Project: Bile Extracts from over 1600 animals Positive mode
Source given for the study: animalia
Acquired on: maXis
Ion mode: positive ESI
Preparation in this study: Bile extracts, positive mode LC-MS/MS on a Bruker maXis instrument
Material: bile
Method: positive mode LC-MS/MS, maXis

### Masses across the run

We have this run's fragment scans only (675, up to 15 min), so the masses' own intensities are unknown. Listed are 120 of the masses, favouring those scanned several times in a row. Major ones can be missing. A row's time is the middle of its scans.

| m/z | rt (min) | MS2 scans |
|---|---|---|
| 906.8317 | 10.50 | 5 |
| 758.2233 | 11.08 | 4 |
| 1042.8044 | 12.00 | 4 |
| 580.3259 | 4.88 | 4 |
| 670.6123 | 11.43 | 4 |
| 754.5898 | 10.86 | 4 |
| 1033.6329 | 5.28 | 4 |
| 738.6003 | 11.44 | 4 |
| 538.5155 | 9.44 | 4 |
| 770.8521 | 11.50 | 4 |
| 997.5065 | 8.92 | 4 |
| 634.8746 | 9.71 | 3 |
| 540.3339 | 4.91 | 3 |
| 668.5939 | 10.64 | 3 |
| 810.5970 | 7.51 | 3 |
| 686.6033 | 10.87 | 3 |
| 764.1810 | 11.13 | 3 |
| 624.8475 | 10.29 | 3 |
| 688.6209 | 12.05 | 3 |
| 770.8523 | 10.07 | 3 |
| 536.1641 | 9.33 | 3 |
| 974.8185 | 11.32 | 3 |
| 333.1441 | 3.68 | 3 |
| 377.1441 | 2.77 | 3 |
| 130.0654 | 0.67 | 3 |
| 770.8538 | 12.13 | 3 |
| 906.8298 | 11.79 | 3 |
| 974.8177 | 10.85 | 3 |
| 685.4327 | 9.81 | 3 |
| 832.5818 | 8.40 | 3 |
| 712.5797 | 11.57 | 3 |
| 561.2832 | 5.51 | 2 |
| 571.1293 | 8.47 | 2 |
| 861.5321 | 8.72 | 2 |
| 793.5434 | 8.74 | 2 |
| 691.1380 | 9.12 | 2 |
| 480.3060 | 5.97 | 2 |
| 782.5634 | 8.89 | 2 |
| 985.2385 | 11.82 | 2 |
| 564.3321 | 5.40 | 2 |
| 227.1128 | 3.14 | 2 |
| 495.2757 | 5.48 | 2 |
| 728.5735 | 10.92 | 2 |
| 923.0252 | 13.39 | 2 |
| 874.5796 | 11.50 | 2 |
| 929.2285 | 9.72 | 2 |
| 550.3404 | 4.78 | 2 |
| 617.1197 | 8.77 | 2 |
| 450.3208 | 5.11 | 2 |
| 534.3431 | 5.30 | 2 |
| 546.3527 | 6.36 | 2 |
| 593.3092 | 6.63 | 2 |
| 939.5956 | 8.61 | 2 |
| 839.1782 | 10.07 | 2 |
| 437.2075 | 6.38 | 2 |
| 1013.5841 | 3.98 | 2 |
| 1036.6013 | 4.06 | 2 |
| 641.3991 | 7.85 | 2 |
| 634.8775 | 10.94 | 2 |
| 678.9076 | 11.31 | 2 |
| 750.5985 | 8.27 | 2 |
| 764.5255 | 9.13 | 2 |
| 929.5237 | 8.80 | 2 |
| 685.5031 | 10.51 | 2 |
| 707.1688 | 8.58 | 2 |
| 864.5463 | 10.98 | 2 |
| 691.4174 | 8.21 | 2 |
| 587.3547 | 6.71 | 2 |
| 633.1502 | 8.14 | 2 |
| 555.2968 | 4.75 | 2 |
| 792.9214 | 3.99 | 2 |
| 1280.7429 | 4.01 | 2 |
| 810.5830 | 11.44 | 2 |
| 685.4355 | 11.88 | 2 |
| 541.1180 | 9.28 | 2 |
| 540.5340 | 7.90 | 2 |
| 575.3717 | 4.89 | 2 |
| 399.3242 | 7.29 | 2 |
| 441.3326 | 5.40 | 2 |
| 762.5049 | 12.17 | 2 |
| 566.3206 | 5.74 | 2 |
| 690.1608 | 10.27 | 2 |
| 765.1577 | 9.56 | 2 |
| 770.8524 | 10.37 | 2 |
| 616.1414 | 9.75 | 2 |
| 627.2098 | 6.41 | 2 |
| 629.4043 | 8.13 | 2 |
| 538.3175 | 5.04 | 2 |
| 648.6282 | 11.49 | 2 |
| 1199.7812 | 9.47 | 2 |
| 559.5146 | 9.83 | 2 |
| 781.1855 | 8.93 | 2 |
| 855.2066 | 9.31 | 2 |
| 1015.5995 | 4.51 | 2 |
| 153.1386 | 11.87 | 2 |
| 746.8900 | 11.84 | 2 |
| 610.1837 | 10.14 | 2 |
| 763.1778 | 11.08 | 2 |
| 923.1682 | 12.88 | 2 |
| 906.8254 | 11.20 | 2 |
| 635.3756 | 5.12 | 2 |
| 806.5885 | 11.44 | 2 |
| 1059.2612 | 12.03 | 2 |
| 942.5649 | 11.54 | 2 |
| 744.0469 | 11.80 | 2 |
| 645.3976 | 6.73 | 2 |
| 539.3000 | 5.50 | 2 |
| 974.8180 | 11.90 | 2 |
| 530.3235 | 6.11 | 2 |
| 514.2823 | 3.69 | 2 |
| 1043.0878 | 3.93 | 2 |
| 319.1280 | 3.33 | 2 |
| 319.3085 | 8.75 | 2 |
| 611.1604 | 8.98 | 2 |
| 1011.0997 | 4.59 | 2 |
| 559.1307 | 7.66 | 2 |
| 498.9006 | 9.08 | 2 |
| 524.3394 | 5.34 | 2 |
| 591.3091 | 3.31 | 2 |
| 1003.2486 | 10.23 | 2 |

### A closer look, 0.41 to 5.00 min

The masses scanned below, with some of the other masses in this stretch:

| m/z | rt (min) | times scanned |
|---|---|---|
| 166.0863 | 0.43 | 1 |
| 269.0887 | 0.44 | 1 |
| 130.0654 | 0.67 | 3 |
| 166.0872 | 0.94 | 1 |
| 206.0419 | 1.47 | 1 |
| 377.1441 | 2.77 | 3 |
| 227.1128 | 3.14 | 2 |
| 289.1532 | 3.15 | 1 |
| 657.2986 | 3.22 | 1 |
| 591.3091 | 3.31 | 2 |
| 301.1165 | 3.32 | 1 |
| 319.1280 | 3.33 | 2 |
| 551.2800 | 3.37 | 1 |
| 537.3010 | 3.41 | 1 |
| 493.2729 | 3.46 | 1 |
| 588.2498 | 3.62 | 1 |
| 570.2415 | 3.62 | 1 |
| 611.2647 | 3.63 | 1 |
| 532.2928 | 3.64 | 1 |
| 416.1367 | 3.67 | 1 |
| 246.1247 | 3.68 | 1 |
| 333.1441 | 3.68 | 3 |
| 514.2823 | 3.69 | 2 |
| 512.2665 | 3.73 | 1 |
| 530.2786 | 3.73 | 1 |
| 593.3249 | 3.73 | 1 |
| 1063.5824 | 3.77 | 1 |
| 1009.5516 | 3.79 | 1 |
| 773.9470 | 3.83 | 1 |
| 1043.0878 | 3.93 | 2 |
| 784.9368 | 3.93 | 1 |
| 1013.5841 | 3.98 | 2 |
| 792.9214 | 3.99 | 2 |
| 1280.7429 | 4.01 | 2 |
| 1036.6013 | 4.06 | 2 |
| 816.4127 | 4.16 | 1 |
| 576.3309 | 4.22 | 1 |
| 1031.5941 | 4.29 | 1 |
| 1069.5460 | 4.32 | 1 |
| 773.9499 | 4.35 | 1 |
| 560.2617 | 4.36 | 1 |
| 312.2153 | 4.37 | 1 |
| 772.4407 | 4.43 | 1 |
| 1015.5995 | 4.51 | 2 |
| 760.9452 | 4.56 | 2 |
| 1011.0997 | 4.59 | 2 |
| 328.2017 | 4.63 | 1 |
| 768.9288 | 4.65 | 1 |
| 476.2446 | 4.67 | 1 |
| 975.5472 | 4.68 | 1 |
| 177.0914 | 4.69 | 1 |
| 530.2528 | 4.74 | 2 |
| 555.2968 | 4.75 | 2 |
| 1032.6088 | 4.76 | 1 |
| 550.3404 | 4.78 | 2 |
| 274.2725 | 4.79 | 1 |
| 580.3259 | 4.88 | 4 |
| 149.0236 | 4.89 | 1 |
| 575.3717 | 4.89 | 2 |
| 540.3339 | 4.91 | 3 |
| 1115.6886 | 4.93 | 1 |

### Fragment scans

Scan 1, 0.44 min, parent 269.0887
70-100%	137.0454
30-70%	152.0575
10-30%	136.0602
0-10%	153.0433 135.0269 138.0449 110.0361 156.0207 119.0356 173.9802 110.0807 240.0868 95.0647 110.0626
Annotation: Likely Inosine, O=c1nc[nH]c2c1ncn2C1OC(CO)C(O)C1O (C10H12N4O5, [M+H]+). Likely class: Purine nucleosides.
Structure candidates for C10H12N4O5 [M+H]+, most likely first: Inosine, O=c1nc[nH]c2c1ncn2C1OC(CO)C(O)C1O, p=0.84 | not listed, p=0.16

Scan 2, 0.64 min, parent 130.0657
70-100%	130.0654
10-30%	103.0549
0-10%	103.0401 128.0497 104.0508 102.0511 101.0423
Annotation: Best ion formula, uncertain: C9H8N+. This scan alone may not settle the call.
Structure candidates for C9H7N [M+H]+, most likely first: Isoquinoline, c1ccc2cnccc2c1, p=0.25 | Quinoline, c1ccc2ncccc2c1, p=0.10 | not listed, p=0.65

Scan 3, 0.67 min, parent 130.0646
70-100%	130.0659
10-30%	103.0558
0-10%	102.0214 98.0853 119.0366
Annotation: Composition C9H8N+; not identified further. This scan alone may not settle the call.

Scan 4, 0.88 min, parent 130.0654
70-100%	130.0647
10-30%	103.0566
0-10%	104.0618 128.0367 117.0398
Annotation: Composition C9H8N+; not identified further. This scan alone may not settle the call.

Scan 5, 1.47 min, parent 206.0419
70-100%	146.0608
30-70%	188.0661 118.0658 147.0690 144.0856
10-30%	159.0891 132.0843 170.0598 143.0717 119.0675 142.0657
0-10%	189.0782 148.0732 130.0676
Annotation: Unassigned.

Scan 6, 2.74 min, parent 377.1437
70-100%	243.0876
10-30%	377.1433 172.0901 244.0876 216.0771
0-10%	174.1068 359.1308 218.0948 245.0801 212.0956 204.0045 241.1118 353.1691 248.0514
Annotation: Peaks explained: 244.0876 C16H10N3+, 216.0771 C11H10N3O2+. Riboflavin, Cc1cc2nc3c(=O)[nH]c(=O)nc-3n(CC(O)C(O)C(O)CO)c2cc1C; C17H20N4O6, [M+H]+. No standard was run. Likely class: Pteridines and derivatives.
Structure candidates for C17H20N4O6 [M+H]+, most likely first: Riboflavin, Cc1cc2nc3c(=O)[nH]c(=O)nc-3n(CC(O)C(O)C(O)CO)c2cc1C, p=0.91 | not listed, p=0.09

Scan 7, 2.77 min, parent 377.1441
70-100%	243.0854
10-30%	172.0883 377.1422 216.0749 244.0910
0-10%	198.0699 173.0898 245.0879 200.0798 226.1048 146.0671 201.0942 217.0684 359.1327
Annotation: Riboflavin, Cc1cc2nc3c(=O)[nH]c(=O)nc-3n(CC(O)C(O)C(O)CO)c2cc1C; C17H20N4O6, [M+H]+. No standard was run. Likely class: Pteridines and derivatives.
Structure candidates for C17H20N4O6 [M+H]+, most likely first: Riboflavin, Cc1cc2nc3c(=O)[nH]c(=O)nc-3n(CC(O)C(O)C(O)CO)c2cc1C, p=0.94 | not listed, p=0.06

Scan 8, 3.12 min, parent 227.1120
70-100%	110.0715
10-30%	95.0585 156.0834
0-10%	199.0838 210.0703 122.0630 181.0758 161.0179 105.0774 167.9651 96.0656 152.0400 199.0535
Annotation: Peaks explained: 199.0838 C7H11N4O3+, 110.0715 C5H8N3+. Ion C9H15N4O3+, likely [M+H]+ of C9H14N4O3; structure open.
Structure candidates for C9H14N4O3 [M+H]+, most likely first: Carnosine, NCCC(=O)NC(Cc1cnc[nH]1)C(=O)O, p=0.34 | Alanylhistidine, CC(N)C(=O)NC(Cc1cnc[nH]1)C(=O)O, p=0.10 | not listed, p=0.56

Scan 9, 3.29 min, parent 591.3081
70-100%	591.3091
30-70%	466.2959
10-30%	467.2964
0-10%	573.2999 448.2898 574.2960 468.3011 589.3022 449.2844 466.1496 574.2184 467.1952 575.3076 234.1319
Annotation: Tentative formulas, best first: C31H47N2O7S+ 0.13; C34H43N2O7+ 0.08. Losses from the precursor: H2O to 573.2999.

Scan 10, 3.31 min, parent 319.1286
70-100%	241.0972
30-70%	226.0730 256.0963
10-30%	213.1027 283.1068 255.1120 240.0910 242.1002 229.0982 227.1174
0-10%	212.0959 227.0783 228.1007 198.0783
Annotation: Assigned ions: 283.1068 C16H15N2O3+, 256.0963 C15H14NO3+, 241.0972 C14H13N2O2+, 213.1027 C13H13N2O+. Ion C16H19N2O5+, likely [M+H]+ of C16H18N2O5; structure open.
Structure candidates for C16H18N2O5 [M+H]+, most likely first: C=CC1=C(C)C(O)(C=C2NC(=O)C(CCC(=O)O)=C2C)NC1=O, p=0.10 | C=CC1=C(C)C(=O)NC1(O)C=C1NC(=O)C(CCC(=O)O)=C1C, p=0.08 | C=CC1=C(C)C(=O)NC1=CC1(O)NC(=O)C(CCC(=O)O)=C1C, p=0.05 | not listed, p=0.77

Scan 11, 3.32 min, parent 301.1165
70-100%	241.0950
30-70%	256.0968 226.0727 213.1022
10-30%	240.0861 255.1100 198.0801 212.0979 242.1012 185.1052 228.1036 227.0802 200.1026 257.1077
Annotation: Appears at about the same time as scan 10, and together they fit one molecule, C16H18N2O5, as [M+H]+ there and [M+H-H2O]+ here. The ion is then C16H17N2O4+.
Structure candidates for C16H16N2O4 [M+H]+, most likely first: C=CC1=C(C)C(=CC2=NC(=O)C(CCC(=O)O)=C2C)NC1=O, p=0.14 | CCc1cc(=O)n(C)c2c1C(=O)C1=C(NC(O)C=C1C)C2=O, p=0.04 | not listed, p=0.82

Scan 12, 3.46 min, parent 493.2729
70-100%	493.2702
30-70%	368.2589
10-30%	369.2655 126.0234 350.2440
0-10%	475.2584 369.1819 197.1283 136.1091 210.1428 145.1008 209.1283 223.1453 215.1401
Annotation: Tentative formulas, best first: C26H41N2O5S+ 0.47. Fragments with one fitting formula: 145.1008 C11H13+.

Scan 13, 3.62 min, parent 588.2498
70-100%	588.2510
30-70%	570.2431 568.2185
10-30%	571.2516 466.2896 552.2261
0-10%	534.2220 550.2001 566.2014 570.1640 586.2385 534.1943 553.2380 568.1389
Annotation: Losses from the precursor: H2O to 570.2431, 2 H2O to 552.2261, 3 H2O to 534.2220.

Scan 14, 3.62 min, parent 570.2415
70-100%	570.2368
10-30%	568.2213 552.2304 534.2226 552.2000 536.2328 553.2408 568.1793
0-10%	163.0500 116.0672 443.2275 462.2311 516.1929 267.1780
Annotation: Losses from the precursor: H2O to 552.2304, 2 H2O to 534.2226.

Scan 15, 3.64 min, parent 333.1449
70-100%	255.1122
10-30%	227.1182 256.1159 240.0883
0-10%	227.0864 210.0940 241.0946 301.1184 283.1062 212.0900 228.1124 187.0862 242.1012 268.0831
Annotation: Fragments: 301.1184 C16H17N2O4+, 283.1062 C16H15N2O3+, 255.1122 C15H15N2O2+, 227.1182 C14H15N2O+. Ion C17H21N2O5+, likely [M+H]+ of C17H20N2O5; structure open.

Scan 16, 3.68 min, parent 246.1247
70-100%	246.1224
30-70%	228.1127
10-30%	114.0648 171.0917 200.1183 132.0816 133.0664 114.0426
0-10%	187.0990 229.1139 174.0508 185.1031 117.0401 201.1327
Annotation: Tentative formulas, best first: C13H16N3O2+ 0.38. Losses from the precursor: CH2O2 to 200.1183, C2H5NO2 to 171.0917. Fragments with one fitting formula: 132.0816 C9H10N+, 114.0648 C4H8N3O+.

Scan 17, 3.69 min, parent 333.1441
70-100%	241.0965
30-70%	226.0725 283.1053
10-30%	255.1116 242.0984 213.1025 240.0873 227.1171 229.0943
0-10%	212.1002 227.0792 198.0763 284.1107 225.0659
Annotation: Assigned product ions: 283.1053 C16H15N2O3+, 241.0965 C14H13N2O2+, 226.0725 C10H12NO5+. Ion C17H21N2O5+, likely [M+H]+ of C17H20N2O5; structure open.

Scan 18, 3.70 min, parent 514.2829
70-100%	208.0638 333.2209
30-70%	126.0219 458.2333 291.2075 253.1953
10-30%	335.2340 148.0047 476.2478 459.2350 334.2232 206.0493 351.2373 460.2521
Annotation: [M+H]+ of C26H43NO7S; best candidate, uncertain: 7-oxo-taurodeoxycholate, CC(CCC(=O)NCCS(=O)(=O)O)C1CCC2C3C(=O)CC4CC(O)CCC4(C)C3CC(O)C12C. Likely class: Steroids and steroid derivatives. This scan alone may not settle the call.
Structure candidates for C26H43NO7S [M+H]+, most likely first: 7-oxo-taurodeoxycholate, CC(CCC(=O)NCCS(=O)(=O)O)C1CCC2C3C(=O)CC4CC(O)CCC4(C)C3CC(O)C12C, p=0.64 | not listed, p=0.36

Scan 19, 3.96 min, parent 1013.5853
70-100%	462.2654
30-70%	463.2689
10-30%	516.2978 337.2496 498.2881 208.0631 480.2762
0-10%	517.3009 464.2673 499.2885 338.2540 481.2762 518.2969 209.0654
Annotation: Best ion formula, uncertain: C52H89N2O13S2+. Another ion of the same compound would help confirm this.

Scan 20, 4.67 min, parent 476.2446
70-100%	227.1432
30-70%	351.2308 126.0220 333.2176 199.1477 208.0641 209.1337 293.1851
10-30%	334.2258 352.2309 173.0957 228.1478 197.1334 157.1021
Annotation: Fragment formulas: 351.2308 C24H31O2+, 227.1432 C16H19O+. Best ion formula, uncertain: C26H38NO5S+. Likely class: Steroids and steroid derivatives.

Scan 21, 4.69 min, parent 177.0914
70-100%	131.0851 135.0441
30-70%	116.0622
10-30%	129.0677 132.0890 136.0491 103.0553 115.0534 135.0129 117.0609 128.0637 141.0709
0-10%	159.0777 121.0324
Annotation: Fragment formulas: 135.0441 C8H7O2+, 131.0851 C10H11+. Ion C11H13O2+, likely [M+H]+ of C11H12O2; structure open.

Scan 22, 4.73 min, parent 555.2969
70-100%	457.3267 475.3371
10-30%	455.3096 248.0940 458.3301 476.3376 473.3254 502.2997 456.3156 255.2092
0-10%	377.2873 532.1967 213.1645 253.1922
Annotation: Peaks explained: 475.3371 C27H48NaO5+, 473.3254 C27H46NaO5+, 457.3267 C27H46NaO4+, 213.1645 C16H21+. Ion C27H48NaO8S+, likely [M+Na]+ of C27H48O8S; structure open. Likely class: Steroids and steroid derivatives.

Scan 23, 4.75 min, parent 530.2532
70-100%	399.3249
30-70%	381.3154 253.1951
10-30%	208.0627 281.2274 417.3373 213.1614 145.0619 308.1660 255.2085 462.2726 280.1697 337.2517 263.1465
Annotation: No annotation.

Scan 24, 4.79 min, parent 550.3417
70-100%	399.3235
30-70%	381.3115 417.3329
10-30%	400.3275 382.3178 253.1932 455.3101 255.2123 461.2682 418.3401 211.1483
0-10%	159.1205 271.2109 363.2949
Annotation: Comes out with scan 22, and together they fit one molecule, C27H48O8S, as [M+Na]+ there and [M+NH4]+ here. That would make the ion C27H52NO8S+.

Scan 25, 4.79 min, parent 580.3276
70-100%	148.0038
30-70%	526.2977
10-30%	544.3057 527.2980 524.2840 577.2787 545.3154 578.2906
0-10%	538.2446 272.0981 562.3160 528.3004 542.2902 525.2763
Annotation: Fragments: 562.3160 C29H49NNaO6S+, 527.2980 C26H48NaO7S+. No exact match. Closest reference: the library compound, CC(CCC(O)C(C)C(=O)NCCS(=O)(=O)O)C1CCC2C3C(O)CC4CC(O)CCC4(C)C3CC(O)C12C ([M+Na]+ 596.3228), shifted by -15.9949 (-O). That gives C29H51NO7S ([M+Na]+). The formula is firmer than the structure.

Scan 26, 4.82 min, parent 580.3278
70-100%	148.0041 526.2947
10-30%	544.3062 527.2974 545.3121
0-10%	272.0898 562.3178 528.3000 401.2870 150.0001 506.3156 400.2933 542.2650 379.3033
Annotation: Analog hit: (((3a,7a,14a)-3,7,14-trihydroxy-24-oxocholan-24-yl)amino)ethanesulfonic acid | CC(CCC(=O)NCCS(=O)(=O)O)C1CCC2(O)C3C(O)CC4CC(O)CCC4(C)C3CCC12C | [M+Na]+ | delta +42.0470 | +C3H6. Ion C29H51NNaO7S+, neutral C29H51NO7S. The formula is firmer than the structure.

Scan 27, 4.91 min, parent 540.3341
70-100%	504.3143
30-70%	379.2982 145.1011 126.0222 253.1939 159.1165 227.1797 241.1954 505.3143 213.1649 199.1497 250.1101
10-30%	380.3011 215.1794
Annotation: Assigned product ions: 504.3143 C29H46NO4S+, 379.2982 C27H39O+, 145.1011 C11H13+, 126.0222 C2H8NO3S+. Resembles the [M+H-H2O]+ spectrum of (((3a,7a,14a)-3,7,14-trihydroxy-24-oxocholan-24-yl)amino)ethanesulfonic acid (CC(CCC(=O)NCCS(=O)(=O)O)C1CCC2(O)C3C(O)CC4CC(O)CCC4(C)C3CCC12C, m/z 498.2884); the precursor differs by +C3H6. Ion formula C29H50NO6S+. Treat the relationship as a lead only.

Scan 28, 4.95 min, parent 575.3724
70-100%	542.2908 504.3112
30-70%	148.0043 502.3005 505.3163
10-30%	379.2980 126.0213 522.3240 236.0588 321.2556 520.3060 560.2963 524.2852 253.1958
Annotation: Appears at about the same time as scan 25, and the two masses fit one molecule, C29H51NO7S, as [M+Na]+ there and [M+NH4]+ here. That would make the ion C29H55N2O7S+.

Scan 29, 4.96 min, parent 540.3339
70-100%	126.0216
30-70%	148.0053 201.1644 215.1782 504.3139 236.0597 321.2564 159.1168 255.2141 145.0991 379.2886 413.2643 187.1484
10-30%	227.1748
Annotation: Assigned product ions: 215.1782 C16H23+, 201.1644 C15H21+, 148.0053 C4H6NO3S+, 126.0216 C2H8NO3S+. Composition C29H50NO6S+; not identified further. Likely class: Steroids and steroid derivatives.

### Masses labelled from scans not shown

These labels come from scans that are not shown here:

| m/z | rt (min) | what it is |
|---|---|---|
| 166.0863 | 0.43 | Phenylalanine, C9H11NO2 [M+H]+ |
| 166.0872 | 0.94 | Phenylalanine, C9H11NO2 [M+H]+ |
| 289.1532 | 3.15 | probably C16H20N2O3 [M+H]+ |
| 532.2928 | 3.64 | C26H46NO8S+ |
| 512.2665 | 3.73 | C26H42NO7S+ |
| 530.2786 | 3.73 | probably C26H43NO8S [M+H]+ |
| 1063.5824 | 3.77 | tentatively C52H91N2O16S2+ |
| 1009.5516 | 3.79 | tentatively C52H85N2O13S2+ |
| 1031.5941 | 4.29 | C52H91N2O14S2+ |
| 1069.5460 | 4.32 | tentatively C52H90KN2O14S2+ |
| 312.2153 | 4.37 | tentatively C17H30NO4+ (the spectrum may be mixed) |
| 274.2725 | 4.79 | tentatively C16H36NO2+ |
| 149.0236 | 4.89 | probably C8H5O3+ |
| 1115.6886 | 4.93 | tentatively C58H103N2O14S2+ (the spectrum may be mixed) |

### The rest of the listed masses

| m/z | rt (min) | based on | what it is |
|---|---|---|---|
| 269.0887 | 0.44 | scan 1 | likely Inosine, C10H12N4O5 [M+H]+ |
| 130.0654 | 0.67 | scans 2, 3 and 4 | tentatively C9H8N+ |
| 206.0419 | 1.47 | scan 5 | no label |
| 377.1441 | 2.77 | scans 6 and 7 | Riboflavin, C17H20N4O6 [M+H]+ |
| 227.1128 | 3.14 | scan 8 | probably C9H14N4O3 [M+H]+ |
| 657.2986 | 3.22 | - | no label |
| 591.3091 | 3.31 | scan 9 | no label |
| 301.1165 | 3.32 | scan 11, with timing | probably [M+H-H2O]+ of the molecule that gives 319.1280 (C16H18N2O5) |
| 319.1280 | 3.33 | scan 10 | probably C16H18N2O5 [M+H]+ |
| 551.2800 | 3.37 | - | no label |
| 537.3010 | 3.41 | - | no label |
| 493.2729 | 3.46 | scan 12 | no label |
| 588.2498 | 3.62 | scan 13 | no label |
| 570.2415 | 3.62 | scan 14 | no label |
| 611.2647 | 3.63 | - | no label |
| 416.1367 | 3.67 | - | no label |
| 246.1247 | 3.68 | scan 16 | no label |
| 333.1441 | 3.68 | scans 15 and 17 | probably C17H20N2O5 [M+H]+ |
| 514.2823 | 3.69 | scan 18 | tentatively 7-oxo-taurodeoxycholate, C26H43NO7S [M+H]+ |
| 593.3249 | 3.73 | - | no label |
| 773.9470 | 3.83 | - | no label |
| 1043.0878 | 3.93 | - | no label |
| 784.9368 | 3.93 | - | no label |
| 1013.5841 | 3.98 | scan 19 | tentatively C52H89N2O13S2+ |
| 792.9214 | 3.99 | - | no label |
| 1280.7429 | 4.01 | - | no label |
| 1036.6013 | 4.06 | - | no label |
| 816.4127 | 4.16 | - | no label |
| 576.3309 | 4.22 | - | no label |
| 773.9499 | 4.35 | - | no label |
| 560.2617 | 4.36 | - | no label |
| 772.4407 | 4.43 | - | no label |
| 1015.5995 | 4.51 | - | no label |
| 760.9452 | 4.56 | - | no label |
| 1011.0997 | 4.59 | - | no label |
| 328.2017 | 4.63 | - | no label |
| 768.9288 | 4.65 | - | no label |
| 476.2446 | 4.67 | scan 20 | tentatively C26H38NO5S+ |
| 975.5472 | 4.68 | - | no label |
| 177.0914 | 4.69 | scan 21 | probably C11H12O2 [M+H]+ |
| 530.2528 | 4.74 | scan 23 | no label |
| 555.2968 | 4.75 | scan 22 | probably C27H48O8S [M+Na]+ |
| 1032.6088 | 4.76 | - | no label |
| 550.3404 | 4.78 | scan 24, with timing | probably [M+NH4]+ of the molecule that gives 555.2968 (C27H48O8S) |
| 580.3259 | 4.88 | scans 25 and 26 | probably C29H51NO7S [M+Na]+ |
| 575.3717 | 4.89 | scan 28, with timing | probably [M+NH4]+ of the molecule that gives 580.3259 (C29H51NO7S) |
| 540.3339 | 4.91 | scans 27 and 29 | C29H50NO6S+ |

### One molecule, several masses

- At 3.33 min, 2 masses probably come from one molecule, C16H18N2O5: 319.1280 [M+H]+ and 301.1165 [M+H-H2O]+.
- At 4.75 min, 2 masses probably come from one molecule, C27H48O8S: 555.2968 [M+Na]+ and 550.3404 [M+NH4]+.
- At 4.88 min, 2 masses probably come from one molecule, C29H51NO7S: 580.3259 [M+Na]+ and 575.3717 [M+NH4]+.